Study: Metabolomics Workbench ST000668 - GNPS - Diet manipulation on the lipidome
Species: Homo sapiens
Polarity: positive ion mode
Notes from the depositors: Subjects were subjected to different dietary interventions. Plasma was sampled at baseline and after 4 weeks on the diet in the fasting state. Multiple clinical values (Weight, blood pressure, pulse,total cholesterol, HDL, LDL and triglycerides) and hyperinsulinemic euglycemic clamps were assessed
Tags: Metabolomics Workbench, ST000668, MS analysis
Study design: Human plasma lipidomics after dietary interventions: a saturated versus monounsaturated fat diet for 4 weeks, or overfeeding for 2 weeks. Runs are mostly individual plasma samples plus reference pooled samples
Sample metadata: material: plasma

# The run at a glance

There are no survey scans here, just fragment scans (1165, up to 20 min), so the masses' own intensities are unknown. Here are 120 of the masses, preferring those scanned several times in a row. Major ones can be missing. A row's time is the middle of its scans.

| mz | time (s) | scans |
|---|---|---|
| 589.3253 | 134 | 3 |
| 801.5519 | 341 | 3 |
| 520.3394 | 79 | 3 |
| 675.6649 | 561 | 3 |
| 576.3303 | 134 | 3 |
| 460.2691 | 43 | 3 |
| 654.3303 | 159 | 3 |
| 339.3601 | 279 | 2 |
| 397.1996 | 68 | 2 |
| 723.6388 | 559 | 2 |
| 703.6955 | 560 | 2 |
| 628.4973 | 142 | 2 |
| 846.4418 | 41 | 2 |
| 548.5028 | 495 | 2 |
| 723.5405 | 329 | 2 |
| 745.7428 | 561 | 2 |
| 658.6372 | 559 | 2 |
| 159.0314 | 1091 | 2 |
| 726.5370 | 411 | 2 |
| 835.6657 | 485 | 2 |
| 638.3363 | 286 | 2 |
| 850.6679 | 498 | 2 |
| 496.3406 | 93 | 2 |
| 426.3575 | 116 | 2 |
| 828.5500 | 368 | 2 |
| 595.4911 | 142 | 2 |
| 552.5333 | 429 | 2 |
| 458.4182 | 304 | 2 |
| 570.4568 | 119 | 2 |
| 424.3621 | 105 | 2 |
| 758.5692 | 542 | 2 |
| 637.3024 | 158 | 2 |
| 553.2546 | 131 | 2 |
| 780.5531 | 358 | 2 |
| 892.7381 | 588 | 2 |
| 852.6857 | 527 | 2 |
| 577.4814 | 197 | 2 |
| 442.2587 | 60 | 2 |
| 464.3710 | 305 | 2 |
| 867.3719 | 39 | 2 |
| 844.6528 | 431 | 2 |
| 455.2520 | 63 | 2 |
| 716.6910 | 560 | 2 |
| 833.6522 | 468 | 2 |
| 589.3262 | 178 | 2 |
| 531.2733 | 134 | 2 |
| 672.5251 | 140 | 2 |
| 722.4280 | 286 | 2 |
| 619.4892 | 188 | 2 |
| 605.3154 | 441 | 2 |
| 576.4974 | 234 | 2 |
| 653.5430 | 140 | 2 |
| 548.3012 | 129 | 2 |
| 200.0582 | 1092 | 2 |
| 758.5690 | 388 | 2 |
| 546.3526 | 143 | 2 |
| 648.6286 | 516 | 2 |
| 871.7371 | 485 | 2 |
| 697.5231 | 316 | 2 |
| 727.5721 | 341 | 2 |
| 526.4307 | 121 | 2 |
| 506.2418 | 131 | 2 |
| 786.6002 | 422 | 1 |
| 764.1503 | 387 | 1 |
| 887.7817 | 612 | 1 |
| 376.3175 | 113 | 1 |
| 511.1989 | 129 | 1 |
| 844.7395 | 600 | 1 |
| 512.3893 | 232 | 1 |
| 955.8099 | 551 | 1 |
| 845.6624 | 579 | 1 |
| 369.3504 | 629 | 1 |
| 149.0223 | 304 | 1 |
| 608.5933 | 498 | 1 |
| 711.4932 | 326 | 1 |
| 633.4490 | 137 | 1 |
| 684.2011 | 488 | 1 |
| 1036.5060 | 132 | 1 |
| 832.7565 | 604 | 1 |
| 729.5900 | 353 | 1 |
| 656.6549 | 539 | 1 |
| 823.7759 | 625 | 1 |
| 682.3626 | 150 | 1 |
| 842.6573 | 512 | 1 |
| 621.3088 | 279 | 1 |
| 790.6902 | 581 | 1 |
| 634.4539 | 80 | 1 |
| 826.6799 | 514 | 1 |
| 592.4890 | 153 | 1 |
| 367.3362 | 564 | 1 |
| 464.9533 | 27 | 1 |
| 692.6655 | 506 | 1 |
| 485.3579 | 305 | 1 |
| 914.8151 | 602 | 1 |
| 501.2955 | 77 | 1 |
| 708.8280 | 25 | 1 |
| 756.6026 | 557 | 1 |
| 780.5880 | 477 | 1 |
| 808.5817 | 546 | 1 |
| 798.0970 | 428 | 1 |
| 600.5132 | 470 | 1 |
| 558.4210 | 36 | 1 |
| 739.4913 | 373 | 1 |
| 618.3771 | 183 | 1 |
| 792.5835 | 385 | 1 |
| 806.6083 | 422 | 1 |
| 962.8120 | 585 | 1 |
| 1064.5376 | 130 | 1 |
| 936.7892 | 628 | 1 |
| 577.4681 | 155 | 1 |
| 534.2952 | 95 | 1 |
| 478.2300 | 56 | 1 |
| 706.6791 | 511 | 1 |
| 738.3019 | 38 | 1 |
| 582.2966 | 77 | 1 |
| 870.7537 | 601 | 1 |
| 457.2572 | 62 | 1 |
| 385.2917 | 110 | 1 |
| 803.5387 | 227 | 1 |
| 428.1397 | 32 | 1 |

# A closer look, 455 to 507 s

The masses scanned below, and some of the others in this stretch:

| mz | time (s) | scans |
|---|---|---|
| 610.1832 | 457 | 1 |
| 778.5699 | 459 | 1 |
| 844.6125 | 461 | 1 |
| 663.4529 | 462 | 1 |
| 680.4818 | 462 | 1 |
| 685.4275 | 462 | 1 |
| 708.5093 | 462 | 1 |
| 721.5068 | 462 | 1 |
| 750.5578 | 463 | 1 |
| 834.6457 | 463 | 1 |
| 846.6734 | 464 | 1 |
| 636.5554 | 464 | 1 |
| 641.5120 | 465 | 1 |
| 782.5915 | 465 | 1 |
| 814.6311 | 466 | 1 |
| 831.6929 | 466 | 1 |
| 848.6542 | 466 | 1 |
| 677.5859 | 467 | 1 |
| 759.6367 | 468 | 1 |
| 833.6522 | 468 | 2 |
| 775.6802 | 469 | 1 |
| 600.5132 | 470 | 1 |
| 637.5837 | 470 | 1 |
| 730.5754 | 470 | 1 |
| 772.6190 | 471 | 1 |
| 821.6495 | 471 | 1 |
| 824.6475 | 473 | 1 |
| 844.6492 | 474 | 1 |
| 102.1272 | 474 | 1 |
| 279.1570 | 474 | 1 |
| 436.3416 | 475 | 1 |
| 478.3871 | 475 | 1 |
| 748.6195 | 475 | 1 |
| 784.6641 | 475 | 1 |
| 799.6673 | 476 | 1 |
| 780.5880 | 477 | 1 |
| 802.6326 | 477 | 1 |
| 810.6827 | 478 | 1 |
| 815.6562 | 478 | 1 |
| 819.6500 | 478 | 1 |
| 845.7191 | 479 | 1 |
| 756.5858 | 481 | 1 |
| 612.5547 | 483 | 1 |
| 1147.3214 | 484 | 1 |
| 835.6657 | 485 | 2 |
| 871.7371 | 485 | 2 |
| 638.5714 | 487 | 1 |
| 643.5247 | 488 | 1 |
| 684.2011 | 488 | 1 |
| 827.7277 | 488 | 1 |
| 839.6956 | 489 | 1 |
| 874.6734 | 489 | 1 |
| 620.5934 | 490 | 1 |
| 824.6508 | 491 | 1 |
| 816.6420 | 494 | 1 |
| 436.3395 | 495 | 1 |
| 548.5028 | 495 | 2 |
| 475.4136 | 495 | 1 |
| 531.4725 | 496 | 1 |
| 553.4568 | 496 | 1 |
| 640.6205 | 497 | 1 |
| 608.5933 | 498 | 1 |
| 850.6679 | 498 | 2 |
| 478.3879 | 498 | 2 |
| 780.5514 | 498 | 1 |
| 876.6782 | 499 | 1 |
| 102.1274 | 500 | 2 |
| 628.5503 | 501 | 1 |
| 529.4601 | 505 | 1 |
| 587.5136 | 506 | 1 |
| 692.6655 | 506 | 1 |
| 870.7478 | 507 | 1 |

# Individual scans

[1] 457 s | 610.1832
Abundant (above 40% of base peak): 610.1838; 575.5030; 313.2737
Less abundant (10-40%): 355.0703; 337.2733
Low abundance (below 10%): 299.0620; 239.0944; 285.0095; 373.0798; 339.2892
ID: Reads as siloxane background ion. (p = 0.95)

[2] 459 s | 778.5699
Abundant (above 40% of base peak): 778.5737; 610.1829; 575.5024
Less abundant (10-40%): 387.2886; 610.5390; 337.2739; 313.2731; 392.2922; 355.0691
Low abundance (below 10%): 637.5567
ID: Tentative composition C45H81NO7P+. A better scan would help confirm this. (p = 0.71).
Peak formulas, by exact mass:
  m/z 313.2731 C19H37O3+
  m/z 337.2739 C21H37O3+
  m/z 387.2886 C25H39O3+
  m/z 575.5024 C37H67O4+
  m/z 637.5567 C43H73O3+ (loss of C2H8NO4P)
  m/z 778.5737 C45H81NO7P+ (precursor)

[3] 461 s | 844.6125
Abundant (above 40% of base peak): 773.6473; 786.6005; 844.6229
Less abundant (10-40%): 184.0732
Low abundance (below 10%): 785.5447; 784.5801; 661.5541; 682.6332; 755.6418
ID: Tentative composition C48H88NNaO7P+. Another ion of the same compound would help confirm this.

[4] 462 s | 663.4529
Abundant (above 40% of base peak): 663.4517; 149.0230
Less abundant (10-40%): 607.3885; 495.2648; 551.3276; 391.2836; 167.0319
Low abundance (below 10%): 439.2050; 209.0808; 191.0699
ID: Composition C42H64O4P+; not identified further.

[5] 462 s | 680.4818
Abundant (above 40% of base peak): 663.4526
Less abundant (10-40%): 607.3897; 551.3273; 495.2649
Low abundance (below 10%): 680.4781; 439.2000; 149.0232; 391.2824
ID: Likely Tris(2,4-di-tert-butylphenyl)phosphate, CC(C)(C)c1ccc(OP(=O)(Oc2ccc(C(C)(C)C)cc2C(C)(C)C)Oc2ccc(C(C)(C)C)cc2C(C)(C)C)c(C(C)(C)C)c1 (C42H63O4P, [M+NH4]+). (p = 0.73). Likely class: Organic phosphoric acids and derivatives.
Chance of each structure for C42H63O4P [M+NH4]+:
  Tris(2,4-di-tert-butylphenyl)phosphate, CC(C)(C)c1ccc(OP(=O)(Oc2ccc(C(C)(C)C)cc2C(C)(C)C)Oc2ccc(C(C)(C)C)cc2C(C)(C)C)c(C(C)(C)C)c1 (0.73)
  tris(3,5-ditert-butylphenyl) phosphate, CC(C)(C)c1cc(OP(=O)(Oc2cc(C(C)(C)C)cc(C(C)(C)C)c2)Oc2cc(C(C)(C)C)cc(C(C)(C)C)c2)cc(C(C)(C)C)c1 (0.04)
  none of these (0.23)
Peak formulas, by exact mass:
  m/z 439.2000 C26H32O4P+
  m/z 495.2649 C30H40O4P+ (loss of C12H27N)
  m/z 551.3273 C34H48O4P+ (loss of C8H19N)
  m/z 607.3897 C38H56O4P+ (loss of C4H11N)
  m/z 663.4526 C42H64O4P+ (loss of NH3)
  m/z 680.4781 C42H67NO4P+ (precursor)

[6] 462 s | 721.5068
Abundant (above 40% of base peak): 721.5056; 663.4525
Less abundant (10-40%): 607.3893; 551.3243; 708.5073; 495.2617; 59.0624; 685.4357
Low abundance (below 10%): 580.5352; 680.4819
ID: Tentative composition C44H70N2O4P+. Another ion of the same compound would help confirm this. (p = 0.87).
Peak formulas, by exact mass:
  m/z 551.3243 C34H48O4P+ (loss of C10H22N2)
  m/z 607.3893 C38H56O4P+ (loss of C6H14N2)
  m/z 663.4525 C42H64O4P+ (loss of C2H6N2)
  m/z 680.4819 C42H67NO4P+ (loss of C2H3N)
  m/z 721.5056 C44H70N2O4P+ (precursor)

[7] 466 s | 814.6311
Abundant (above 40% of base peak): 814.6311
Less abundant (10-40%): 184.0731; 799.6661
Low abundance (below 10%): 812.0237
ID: Likely formula C46H88NO8P ([M+H]+, ion C46H89NO8P+). (p = 0.89).
Peak formulas, by exact mass:
  m/z 184.0731 C5H15NO4P+
  m/z 814.6311 C46H89NO8P+ (precursor)

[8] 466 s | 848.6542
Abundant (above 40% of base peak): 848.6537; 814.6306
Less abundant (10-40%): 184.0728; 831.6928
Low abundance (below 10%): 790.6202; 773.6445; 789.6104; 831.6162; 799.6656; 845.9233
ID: Tentative composition C50H91NO7P+. A better scan would help confirm this.

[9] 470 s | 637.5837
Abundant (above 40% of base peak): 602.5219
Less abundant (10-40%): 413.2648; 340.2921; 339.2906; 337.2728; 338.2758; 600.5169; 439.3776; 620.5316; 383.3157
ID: Tentative composition C39H77N2O4+. Much of the strong signal is not assigned to this ion.

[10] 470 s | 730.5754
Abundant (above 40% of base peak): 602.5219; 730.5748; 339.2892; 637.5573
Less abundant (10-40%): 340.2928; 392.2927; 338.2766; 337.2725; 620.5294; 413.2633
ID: A weak lead: PE O-36:2, C41H80NO7P, [M+H]+. (p = 0.53).
Peak formulas, by exact mass:
  m/z 337.2725 C21H37O3+
  m/z 339.2892 C21H39O3+
  m/z 413.2633 C19H42O7P+
  m/z 620.5294 C39H73O3P+•
  m/z 730.5748 C41H81NO7P+ (precursor)

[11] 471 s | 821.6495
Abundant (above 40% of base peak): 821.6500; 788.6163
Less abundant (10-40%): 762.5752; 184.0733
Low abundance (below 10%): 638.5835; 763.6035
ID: Probably SM 41:2;O2, C46H91N2O6P, as [M+Na]+. (p = 0.81).
Peak formulas, by exact mass:
  m/z 762.5752 C43H82NNaO6P+ (loss of C3H9N)
  m/z 763.6035 C43H85N2NaO5P+ (loss of C3H6O)
  m/z 821.6500 C46H91N2NaO6P+ (precursor)

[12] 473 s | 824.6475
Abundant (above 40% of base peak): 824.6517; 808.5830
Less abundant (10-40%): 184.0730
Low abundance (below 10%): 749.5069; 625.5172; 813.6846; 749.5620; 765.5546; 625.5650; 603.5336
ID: Tentative composition C48H91NO7P+.

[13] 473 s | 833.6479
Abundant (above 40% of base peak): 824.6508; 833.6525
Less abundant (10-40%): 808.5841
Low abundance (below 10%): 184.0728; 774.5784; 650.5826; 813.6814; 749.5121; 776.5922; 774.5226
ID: Tentative composition C47H91N2NaO6P+. Another ion of the same compound would help confirm this. Much of the strong signal is not assigned to this ion.

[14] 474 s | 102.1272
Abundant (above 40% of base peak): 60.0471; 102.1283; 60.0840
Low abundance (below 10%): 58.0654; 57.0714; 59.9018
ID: Tentative composition C6H16N+. Much of the strong signal is not assigned to this ion.

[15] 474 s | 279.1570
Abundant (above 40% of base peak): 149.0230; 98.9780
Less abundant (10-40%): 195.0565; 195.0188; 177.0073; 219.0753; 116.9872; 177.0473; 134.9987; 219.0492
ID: Likely formula C16H22O4 ([M+H]+, ion C16H23O4+). Much of the strong signal is not assigned to this ion.

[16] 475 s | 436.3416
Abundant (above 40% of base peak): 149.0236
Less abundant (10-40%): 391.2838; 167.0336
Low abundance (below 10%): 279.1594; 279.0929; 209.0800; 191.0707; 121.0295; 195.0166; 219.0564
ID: Likely formula C26H42O4 ([M+NH4]+, ion C26H46NO4+). A better scan would help confirm this. (p = 0.88).
Peak formulas, by exact mass:
  m/z 149.0236 C8H5O3+
  m/z 167.0336 C8H7O4+
  m/z 209.0800 C11H13O4+
  m/z 279.1594 C16H23O4+ (loss of C10H23N)
  m/z 391.2838 C24H39O4+ (loss of C2H7N)

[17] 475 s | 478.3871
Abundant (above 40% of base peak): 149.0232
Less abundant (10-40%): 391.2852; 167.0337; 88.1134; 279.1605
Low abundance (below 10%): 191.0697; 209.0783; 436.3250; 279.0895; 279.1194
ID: Tentative composition C29H52NO4+. (p = 0.83).
Peak formulas, by exact mass:
  m/z 149.0232 C8H5O3+
  m/z 167.0337 C8H7O4+
  m/z 191.0697 C11H11O3+
  m/z 279.1605 C16H23O4+ (loss of C13H29N)
  m/z 391.2852 C24H39O4+ (loss of C5H13N)

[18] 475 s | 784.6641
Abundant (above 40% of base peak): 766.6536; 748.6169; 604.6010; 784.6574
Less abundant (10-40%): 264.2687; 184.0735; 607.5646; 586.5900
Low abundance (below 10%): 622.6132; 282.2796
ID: A weak lead: HexCer 40:1;O2, C46H89NO8, [M+H]+. (p = 0.70).
Peak formulas, by exact mass:
  m/z 264.2687 C18H34N+
  m/z 586.5900 C40H76NO+ (loss of C6H14O7)
  m/z 604.6010 C40H78NO2+ (loss of C6H12O6)
  m/z 607.5646 C39H75O4+ (loss of C7H15NO4)
  m/z 622.6132 C40H80NO3+ (loss of C6H10O5)
  m/z 748.6169 C46H84O7+•
  m/z 766.6536 C46H88NO7+ (loss of H2O)
  m/z 784.6574 C46H90NO8+ (precursor)

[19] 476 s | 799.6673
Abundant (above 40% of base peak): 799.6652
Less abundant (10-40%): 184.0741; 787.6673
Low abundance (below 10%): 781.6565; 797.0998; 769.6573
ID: Comes out with scan 11, and the two masses fit one molecule, C46H91N2O6P, as [M+Na]+ there and [M+H]+ here. [M+H]+ of SM 41:2;O2, C46H91N2O6P (rule-based lipid annotation).
Peak formulas, by exact mass:
  m/z 184.0741 C5H15NO4P+
  m/z 799.6652 C46H92N2O6P+ (precursor)

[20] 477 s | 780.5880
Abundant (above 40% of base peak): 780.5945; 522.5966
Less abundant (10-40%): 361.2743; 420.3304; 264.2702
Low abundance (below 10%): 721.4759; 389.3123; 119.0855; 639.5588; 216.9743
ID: Composition C45H83NO7P+; not identified further. (p = 1.00). Likely class: Glycerophospholipids.
Peak formulas, by exact mass:
  m/z 119.0855 C9H11+
  m/z 361.2743 C23H37O3+
  m/z 522.5966 C36H76N+
  m/z 780.5945 C45H83NO7P+ (precursor)

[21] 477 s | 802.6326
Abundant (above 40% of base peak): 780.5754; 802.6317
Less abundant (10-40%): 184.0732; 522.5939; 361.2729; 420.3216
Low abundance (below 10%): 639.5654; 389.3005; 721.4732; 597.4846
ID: Composition C45H89NO8P+; not identified further. (p = 0.90).
Peak formulas, by exact mass:
  m/z 184.0732 C5H15NO4P+
  m/z 361.2729 C23H37O3+
  m/z 420.3216 C22H47NO4P+
  m/z 522.5939 C36H76N+
  m/z 597.4846 C32H70O7P+
  m/z 802.6317 C45H89NO8P+ (precursor)

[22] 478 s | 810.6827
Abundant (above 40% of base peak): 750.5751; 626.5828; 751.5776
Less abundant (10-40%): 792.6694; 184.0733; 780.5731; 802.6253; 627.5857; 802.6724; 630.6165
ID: Composition C48H92NO8+; not identified further.

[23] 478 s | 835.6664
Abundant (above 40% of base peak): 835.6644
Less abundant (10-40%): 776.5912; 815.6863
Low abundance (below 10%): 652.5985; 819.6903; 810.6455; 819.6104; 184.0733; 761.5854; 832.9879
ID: Probably SM 42:2;O2, C47H93N2O6P, as [M+Na]+. (p = 0.90).
Peak formulas, by exact mass:
  m/z 776.5912 C44H84NNaO6P+ (loss of C3H9N)
  m/z 835.6644 C47H93N2NaO6P+ (precursor)

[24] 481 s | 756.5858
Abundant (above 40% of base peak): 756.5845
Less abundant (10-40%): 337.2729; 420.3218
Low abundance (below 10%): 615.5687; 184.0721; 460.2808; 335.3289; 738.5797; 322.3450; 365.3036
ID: Composition C43H83NO7P+; not identified further. (p = 1.00).
Peak formulas, by exact mass:
  m/z 184.0721 C5H15NO4P+
  m/z 335.3289 C23H43O+
  m/z 337.2729 C21H37O3+
  m/z 420.3218 C22H47NO4P+
  m/z 460.2808 C23H43NO6P+
  m/z 615.5687 C41H75O3+ (loss of C2H8NO4P)
  m/z 756.5845 C43H83NO7P+ (precursor)

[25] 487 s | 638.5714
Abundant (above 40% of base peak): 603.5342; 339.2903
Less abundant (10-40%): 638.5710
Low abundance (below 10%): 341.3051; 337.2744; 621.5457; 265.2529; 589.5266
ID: DG 18:1_18:1, C39H72O5, [M+NH4]+; diacylglycerol by its class-specific fragments.
Peak formulas, by exact mass:
  m/z 337.2744 C21H37O3+
  m/z 339.2903 C21H39O3+
  m/z 341.3051 C21H41O3+
  m/z 603.5342 C39H71O4+ (loss of H2O + NH3)
  m/z 621.5457 C39H73O5+ (loss of NH3)
  m/z 638.5710 C39H76NO5+ (precursor)

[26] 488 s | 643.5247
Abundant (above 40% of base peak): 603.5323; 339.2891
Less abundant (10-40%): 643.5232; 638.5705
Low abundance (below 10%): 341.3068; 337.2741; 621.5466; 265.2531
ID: Comes out with scan 25, and together they fit one molecule, C39H72O5, as [M+NH4]+ there and [M+Na]+ here. So this ion is probably C39H72NaO5+.
Peak formulas, by exact mass:
  m/z 339.2891 C21H39O3+
  m/z 341.3068 C21H41O3+
  m/z 643.5232 C39H72NaO5+ (precursor)

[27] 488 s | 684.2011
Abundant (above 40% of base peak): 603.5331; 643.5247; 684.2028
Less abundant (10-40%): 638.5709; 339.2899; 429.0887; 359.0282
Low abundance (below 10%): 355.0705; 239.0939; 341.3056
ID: Reads as siloxane background ion. A better scan would help confirm this. (p = 0.93)

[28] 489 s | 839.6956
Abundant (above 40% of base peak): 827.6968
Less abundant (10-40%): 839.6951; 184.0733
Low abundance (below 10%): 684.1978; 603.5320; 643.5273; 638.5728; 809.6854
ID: A weak lead: SM 44:3;O2, C49H95N2O6P, [M+H]+. (p = 0.51).
Peak formulas, by exact mass:
  m/z 184.0733 C5H15NO4P+
  m/z 839.6951 C49H96N2O6P+ (precursor)

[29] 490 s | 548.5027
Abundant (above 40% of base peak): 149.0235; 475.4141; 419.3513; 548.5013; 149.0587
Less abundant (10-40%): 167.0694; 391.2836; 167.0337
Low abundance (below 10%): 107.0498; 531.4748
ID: Composition C35H66NO3+; not identified further. (p = 0.98). Likely class: Fatty Acyls.
Peak formulas, by exact mass:
  m/z 107.0498 C7H7O+
  m/z 149.0587 C9H9O2+
  m/z 167.0694 C9H11O3+
  m/z 419.3513 C27H47O3+ (loss of C8H19N)
  m/z 475.4141 C31H55O3+ (loss of C4H11N)
  m/z 531.4748 C35H63O3+ (loss of NH3)
  m/z 548.5013 C35H66NO3+ (precursor)

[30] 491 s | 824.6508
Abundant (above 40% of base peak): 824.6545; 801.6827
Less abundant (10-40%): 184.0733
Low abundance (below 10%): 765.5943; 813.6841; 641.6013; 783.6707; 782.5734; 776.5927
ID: Level 3: PC O-40:4 | C48H90NO7P | [M+H]+.
Peak formulas, by exact mass:
  m/z 184.0733 C5H15NO4P+
  m/z 824.6545 C48H91NO7P+ (precursor)

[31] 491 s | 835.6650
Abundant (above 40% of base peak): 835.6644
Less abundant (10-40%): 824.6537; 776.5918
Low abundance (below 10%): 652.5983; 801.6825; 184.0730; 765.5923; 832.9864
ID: Composition C47H93N2NaO6P+; not identified further.

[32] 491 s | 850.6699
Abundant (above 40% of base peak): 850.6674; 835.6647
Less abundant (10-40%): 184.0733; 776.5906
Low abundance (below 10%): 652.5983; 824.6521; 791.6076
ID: Tentative composition C50H93NO7P+. A better scan would help confirm this.

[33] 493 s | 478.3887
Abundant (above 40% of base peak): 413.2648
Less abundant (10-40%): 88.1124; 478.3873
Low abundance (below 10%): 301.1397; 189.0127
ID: Tentative composition C29H52NO4+. A better scan would help confirm this. Much of the strong signal is not assigned to this ion.

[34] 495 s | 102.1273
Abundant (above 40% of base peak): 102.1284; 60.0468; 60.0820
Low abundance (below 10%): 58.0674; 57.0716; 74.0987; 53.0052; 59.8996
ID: Tentative composition C6H16N+.

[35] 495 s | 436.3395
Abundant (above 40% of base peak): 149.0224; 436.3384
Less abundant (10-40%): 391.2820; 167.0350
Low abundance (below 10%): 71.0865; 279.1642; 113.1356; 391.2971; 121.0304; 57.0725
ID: Likely formula C26H42O4 ([M+NH4]+, ion C26H46NO4+). (p = 0.93).
Peak formulas, by exact mass:
  m/z 71.0865 C5H11+
  m/z 149.0224 C8H5O3+
  m/z 391.2820 C24H39O4+ (loss of C2H7N)
  m/z 436.3384 C26H46NO4+ (precursor)

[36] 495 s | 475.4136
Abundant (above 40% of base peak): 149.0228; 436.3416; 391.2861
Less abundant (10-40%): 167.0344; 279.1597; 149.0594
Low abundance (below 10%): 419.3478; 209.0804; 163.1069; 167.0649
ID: Likely formula C31H54O3 ([M+H]+, ion C31H55O3+). Much of the strong signal is not assigned to this ion.

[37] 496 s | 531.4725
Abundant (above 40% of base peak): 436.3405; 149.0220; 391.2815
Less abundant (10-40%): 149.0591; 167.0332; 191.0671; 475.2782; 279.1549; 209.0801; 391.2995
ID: Tentative composition C35H63O3+. A better scan would help confirm this. Much of the strong signal is not assigned to this ion.

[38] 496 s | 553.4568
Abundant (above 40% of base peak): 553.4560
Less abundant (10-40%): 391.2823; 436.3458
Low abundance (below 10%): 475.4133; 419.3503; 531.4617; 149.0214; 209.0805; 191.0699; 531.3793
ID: Composition C35H62NaO3+; not identified further. Another ion of the same compound would help confirm this.

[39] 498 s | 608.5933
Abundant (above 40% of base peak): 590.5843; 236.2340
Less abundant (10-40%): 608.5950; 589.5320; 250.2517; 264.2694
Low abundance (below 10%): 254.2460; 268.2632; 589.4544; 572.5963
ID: A weak lead: Cer 39:1;O2, C39H77NO3, [M+H]+. (p = 0.59).
Peak formulas, by exact mass:
  m/z 250.2517 C17H32N+
  m/z 254.2460 C16H32NO+
  m/z 264.2694 C18H34N+
  m/z 268.2632 C17H34NO+
  m/z 590.5843 C39H76NO2+ (loss of H2O)
  m/z 608.5950 C39H78NO3+ (precursor)

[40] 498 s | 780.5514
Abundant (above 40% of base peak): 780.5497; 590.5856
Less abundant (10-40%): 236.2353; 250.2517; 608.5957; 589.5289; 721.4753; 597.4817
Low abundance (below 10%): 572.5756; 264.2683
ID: Tentative composition C42H80NNaO8P+. The call may need more than this one scan. (p = 0.71).
Peak formulas, by exact mass:
  m/z 236.2353 C14H31NNa+
  m/z 264.2683 C18H34N+
  m/z 608.5957 C39H78NO3+ (loss of C3H2NaO5P)
  m/z 721.4753 C39H71NaO8P+ (loss of C3H9N)
  m/z 780.5497 C42H80NNaO8P+ (precursor)

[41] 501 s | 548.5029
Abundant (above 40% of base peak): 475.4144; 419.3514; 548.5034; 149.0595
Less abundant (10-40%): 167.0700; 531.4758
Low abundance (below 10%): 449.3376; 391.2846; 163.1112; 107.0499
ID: Composition C35H66NO3+; not identified further. (p = 1.00).
Peak formulas, by exact mass:
  m/z 107.0499 C7H7O+
  m/z 149.0595 C9H9O2+
  m/z 163.1112 C11H15O+
  m/z 167.0700 C9H11O3+
  m/z 419.3514 C27H47O3+ (loss of C8H19N)
  m/z 475.4144 C31H55O3+ (loss of C4H11N)
  m/z 531.4758 C35H63O3+ (loss of NH3)
  m/z 548.5034 C35H66NO3+ (precursor)

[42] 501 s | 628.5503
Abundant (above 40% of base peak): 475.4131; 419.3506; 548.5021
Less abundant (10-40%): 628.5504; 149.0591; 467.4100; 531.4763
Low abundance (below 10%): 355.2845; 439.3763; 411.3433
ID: Tentative composition C37H74NO6+. Much of the strong signal is not assigned to this ion.

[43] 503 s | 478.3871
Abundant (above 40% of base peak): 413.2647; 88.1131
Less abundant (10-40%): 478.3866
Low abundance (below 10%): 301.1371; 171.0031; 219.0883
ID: Tentative composition C29H52NO4+. A better scan would help confirm this. Much of the strong signal is not assigned to this ion.

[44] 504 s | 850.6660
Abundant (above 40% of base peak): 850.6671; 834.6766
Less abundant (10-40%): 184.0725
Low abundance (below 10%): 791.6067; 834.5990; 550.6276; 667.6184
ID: Tentative composition C50H93NO7P+.

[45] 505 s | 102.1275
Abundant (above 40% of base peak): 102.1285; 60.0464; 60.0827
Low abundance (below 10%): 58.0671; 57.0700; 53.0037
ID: Tentative composition C6H16N+. Much of the strong signal is not assigned to this ion.

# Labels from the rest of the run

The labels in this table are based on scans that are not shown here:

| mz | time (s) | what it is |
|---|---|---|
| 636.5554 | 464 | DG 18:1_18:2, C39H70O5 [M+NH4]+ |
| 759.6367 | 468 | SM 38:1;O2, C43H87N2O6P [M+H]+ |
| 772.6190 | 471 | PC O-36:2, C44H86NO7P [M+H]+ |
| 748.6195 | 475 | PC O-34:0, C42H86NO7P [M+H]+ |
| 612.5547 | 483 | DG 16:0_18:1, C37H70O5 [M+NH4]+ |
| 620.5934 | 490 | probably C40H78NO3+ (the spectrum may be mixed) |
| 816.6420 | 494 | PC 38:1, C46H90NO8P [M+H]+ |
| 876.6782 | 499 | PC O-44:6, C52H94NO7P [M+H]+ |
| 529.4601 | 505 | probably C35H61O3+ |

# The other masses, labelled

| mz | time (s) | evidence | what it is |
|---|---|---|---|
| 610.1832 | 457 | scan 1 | probably a siloxane background ion |
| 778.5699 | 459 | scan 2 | tentatively C45H81NO7P+ |
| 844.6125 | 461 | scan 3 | tentatively C48H88NNaO7P+ |
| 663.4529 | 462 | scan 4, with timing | probably [M+H]+ of the molecule that gives 680.4818 (likely Tris(2,4-di-tert-butylphenyl)phosphate), usually a lab contaminant |
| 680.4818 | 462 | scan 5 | likely Tris(2,4-di-tert-butylphenyl)phosphate, C42H63O4P [M+NH4]+, usually a lab contaminant |
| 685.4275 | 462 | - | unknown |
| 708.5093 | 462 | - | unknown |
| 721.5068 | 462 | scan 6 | tentatively C44H70N2O4P+ |
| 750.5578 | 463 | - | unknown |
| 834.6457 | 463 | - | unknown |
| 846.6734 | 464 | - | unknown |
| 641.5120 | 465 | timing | probably [M+Na]+ of the molecule that gives 636.5554 (DG 18:1_18:2) |
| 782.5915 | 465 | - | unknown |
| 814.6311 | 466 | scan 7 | probably C46H88NO8P [M+H]+ |
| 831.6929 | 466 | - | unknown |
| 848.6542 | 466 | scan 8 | tentatively C50H91NO7P+ |
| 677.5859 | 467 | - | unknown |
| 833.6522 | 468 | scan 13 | tentatively C47H91N2NaO6P+ (the spectrum may be mixed) |
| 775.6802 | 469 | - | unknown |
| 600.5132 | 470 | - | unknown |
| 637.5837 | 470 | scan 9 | tentatively C39H77N2O4+ (the spectrum may be mixed) |
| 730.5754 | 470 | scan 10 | tentatively PE O-36:2, C41H80NO7P [M+H]+ |
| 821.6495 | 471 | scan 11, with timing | probably [M+Na]+ of the molecule that gives 799.6673 (SM 41:2;O2) |
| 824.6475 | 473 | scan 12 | tentatively C48H91NO7P+ |
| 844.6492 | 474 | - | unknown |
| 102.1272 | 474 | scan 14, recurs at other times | tentatively C6H16N+ (the spectrum may be mixed) (perhaps background, or a peak's tail) |
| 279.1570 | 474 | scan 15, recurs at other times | probably C16H22O4 [M+H]+ (the spectrum may be mixed) (perhaps background, or a peak's tail) |
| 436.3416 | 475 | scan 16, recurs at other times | probably C26H42O4 [M+NH4]+ (perhaps background, or a peak's tail) |
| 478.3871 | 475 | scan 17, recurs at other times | tentatively C29H52NO4+ (perhaps background, or a peak's tail) |
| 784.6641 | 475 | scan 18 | tentatively HexCer 40:1;O2, C46H89NO8 [M+H]+ |
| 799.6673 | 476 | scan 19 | SM 41:2;O2, C46H91N2O6P [M+H]+ |
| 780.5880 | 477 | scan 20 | C45H83NO7P+ |
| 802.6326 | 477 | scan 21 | C45H89NO8P+ |
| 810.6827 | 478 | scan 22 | probably C48H92NO8+ |
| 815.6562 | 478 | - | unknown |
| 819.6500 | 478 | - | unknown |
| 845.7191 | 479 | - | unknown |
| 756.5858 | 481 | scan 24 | C43H83NO7P+ |
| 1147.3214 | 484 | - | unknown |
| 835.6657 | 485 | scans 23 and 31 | likely SM 42:2;O2, C47H93N2O6P [M+Na]+ |
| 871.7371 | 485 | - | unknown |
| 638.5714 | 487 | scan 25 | DG 18:1_18:1, C39H72O5 [M+NH4]+ |
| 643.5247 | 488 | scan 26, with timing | probably [M+Na]+ of the molecule that gives 638.5714 (DG 18:1_18:1) |
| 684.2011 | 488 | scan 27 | probably a siloxane background ion |
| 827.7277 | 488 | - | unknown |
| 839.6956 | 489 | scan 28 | tentatively SM 44:3;O2, C49H95N2O6P [M+H]+ |
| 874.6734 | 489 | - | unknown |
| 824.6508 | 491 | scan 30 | PC O-40:4, C48H90NO7P [M+H]+ |
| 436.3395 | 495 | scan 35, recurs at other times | probably C26H42O4 [M+NH4]+ (perhaps background, or a peak's tail) |
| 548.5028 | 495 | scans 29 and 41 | C35H66NO3+ |
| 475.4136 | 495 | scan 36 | probably C31H54O3 [M+H]+ (the spectrum may be mixed) |
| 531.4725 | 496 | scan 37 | tentatively C35H63O3+ (the spectrum may be mixed) |
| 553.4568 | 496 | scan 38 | probably C35H62NaO3+ |
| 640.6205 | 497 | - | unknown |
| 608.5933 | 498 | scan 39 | tentatively Cer 39:1;O2, C39H77NO3 [M+H]+ |
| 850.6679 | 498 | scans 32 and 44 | tentatively C50H93NO7P+ |
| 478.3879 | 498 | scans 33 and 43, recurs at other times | tentatively C29H52NO4+ (the spectrum may be mixed) (perhaps background, or a peak's tail) |
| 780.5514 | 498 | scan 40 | tentatively C42H80NNaO8P+ |
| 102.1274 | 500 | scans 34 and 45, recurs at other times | tentatively C6H16N+ (perhaps background, or a peak's tail) |
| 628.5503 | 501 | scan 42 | tentatively C37H74NO6+ (the spectrum may be mixed) |
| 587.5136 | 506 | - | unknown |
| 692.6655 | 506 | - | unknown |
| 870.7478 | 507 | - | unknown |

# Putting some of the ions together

- At 462 s, 2 masses probably come from one molecule, likely Tris(2,4-di-tert-butylphenyl)phosphate (C42H63O4P), usually a lab contaminant: 680.4818 [M+NH4]+ and 663.4529 [M+H]+.
- At 464 s, 2 masses probably come from one molecule, DG 18:1_18:2 (C39H70O5): 636.5554 [M+NH4]+ and 641.5120 [M+Na]+.
- At 476 s, 2 masses probably come from one molecule, SM 41:2;O2 (C46H91N2O6P): 799.6673 [M+H]+ and 821.6495 [M+Na]+.
- At 487 s, 2 masses probably come from one molecule, DG 18:1_18:1 (C39H72O5): 638.5714 [M+NH4]+ and 643.5247 [M+Na]+.